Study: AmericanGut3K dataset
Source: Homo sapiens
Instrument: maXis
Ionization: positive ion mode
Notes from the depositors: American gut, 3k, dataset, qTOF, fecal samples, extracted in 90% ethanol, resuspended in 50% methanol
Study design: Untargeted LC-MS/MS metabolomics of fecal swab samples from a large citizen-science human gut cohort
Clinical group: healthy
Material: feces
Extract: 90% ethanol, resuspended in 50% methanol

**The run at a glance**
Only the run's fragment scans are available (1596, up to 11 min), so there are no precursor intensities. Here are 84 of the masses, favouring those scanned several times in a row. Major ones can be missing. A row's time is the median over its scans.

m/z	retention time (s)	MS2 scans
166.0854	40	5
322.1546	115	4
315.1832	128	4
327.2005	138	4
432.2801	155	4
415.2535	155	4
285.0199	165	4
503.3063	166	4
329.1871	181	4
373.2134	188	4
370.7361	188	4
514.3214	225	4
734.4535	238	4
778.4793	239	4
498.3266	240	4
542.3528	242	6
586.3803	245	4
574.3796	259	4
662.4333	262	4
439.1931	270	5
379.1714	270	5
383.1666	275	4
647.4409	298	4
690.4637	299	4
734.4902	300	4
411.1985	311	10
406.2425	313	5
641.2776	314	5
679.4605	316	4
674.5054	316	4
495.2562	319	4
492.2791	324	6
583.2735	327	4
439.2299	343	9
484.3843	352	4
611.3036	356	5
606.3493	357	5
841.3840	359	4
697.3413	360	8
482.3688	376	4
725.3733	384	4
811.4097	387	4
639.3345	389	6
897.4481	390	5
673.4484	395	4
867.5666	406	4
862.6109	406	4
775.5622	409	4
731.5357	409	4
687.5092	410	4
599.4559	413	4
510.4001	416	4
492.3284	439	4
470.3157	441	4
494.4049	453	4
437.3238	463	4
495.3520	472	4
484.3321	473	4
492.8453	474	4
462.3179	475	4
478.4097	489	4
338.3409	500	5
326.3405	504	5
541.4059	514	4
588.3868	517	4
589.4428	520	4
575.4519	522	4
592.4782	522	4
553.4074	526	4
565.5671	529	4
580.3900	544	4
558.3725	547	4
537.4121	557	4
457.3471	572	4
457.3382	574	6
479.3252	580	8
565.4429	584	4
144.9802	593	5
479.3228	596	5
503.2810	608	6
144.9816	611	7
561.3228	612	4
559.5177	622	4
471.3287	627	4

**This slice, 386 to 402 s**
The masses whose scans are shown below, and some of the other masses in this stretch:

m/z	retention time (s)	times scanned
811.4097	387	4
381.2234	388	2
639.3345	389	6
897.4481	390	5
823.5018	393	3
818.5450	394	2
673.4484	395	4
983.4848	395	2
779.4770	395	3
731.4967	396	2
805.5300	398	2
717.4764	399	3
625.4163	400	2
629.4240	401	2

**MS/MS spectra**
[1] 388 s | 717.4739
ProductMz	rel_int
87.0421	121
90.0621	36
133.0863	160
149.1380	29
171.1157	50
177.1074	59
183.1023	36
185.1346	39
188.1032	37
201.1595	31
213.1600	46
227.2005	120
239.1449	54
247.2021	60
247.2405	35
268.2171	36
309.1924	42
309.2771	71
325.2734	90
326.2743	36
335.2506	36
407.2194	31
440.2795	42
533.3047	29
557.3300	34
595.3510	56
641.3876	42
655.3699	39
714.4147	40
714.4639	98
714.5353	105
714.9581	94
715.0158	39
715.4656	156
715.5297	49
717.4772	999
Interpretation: Ion formula probably C38H69O12+. This scan alone may not settle the call.

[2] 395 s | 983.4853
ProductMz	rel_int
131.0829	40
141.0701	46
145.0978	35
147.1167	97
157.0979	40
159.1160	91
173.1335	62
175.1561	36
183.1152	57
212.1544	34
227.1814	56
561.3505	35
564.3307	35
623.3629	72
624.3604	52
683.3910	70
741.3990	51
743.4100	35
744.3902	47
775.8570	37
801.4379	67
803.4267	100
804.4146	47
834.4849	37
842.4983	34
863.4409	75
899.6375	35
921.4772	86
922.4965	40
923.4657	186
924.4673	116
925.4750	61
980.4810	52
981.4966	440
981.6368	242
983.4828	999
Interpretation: Ion formula probably C47H76NaO20+. This scan alone may not settle the call. Confidence 0.79.
Peak formulas, by exact mass:
  983.4828: precursor
  923.4657: C47H71O18+
  921.4772: C46H74NaO17+ (loss of CH2O3)
  741.3990: C36H62NaO14+
  624.3604: C35H53NaO8+•
  159.1160: C12H15+
  147.1167: C11H15+
  141.0701: C11H9+

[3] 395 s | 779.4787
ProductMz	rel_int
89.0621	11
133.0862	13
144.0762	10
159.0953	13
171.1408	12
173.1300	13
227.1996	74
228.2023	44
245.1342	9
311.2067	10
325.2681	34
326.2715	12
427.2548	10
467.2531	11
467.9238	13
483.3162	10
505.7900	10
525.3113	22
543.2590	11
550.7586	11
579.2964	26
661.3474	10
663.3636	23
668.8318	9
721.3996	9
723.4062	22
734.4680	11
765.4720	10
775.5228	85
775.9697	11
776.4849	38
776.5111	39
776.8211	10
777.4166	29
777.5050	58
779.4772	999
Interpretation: Fragments with one fitting formula: 144.0762 C5H10N3O2+, 133.0862 C6H13O3+. Often a marker: 133.0862 (polyethylene glycol unit); isomers are possible. No formula scored well. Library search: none.

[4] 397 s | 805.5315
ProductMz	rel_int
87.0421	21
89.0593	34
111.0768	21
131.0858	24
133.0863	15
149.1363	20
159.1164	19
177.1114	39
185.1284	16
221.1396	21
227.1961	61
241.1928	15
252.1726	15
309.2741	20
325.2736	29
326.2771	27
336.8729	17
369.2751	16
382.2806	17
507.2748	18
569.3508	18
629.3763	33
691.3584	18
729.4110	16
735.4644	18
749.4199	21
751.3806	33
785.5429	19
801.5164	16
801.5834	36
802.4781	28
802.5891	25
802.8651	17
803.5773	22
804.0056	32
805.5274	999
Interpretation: Fragments with one fitting formula: 159.1164 C12H15+, 133.0863 C6H13O3+, 131.0858 C10H11+, 89.0593 C4H9O2+. Often a marker: 133.0863 (polyethylene glycol unit), 89.0593 (polyethylene glycol unit); isomers are possible. No formula scored well. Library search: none.

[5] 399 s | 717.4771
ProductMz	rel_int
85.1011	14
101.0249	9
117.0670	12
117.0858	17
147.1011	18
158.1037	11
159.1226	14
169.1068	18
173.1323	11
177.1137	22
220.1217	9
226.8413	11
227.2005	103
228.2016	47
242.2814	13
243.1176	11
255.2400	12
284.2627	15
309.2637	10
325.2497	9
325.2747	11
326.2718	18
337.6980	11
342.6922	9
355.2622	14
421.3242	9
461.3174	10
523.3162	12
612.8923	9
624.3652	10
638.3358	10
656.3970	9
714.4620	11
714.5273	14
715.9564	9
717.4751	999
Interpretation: Ion formula probably C38H69O12+. This scan alone may not settle the call.

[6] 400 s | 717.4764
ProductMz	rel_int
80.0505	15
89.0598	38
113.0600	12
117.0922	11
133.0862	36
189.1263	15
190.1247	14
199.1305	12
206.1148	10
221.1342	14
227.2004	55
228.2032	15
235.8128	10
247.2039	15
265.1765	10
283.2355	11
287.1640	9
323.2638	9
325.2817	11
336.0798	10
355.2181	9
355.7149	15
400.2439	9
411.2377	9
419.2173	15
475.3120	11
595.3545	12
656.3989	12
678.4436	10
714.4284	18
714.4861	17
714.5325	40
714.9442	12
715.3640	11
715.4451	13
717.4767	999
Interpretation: Ion formula probably C38H69O12+. This scan alone may not settle the call.

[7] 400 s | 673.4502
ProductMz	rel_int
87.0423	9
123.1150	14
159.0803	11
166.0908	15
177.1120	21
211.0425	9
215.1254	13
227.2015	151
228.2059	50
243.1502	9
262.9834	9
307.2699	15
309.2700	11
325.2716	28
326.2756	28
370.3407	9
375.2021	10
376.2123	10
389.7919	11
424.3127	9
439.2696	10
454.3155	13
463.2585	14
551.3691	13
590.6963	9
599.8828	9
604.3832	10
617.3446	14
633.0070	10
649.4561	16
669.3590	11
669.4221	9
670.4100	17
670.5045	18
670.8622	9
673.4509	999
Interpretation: Ion formula probably C36H65O11+. This scan alone may not settle the call. Confidence 0.72.
Peak formulas, by exact mass:
  673.4509: precursor
  439.2696: C24H39O7+
  375.2021: C18H31O8+
  325.2716: C20H37O3+
  227.2015: C14H27O2+
  159.0803: C11H11O+

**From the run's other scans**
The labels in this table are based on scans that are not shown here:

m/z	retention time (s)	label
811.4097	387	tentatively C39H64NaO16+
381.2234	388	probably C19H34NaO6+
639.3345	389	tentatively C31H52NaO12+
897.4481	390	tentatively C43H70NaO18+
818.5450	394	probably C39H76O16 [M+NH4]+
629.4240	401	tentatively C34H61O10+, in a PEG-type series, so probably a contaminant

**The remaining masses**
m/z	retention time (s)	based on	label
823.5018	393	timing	probably [M+Na]+ of the molecule that gives 818.5450 (C39H76O16)
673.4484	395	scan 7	tentatively C36H65O11+, in a PEG-type series, so probably a contaminant
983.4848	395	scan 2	tentatively C47H76NaO20+
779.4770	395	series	likely a PEG-type polymer or detergent, one of a series 44.026 Da apart in neutral mass
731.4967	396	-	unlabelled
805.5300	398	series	likely a PEG-type polymer or detergent, one of a series 44.026 Da apart in neutral mass
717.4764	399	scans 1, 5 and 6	tentatively C38H69O12+, in a PEG-type series, so probably a contaminant
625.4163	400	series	likely a PEG-type polymer or detergent, one of a series 44.026 Da apart in neutral mass

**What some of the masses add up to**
- At 394 s, 2 masses probably come from one molecule, C39H76O16: 818.5450 [M+NH4]+ and 823.5018 [M+Na]+.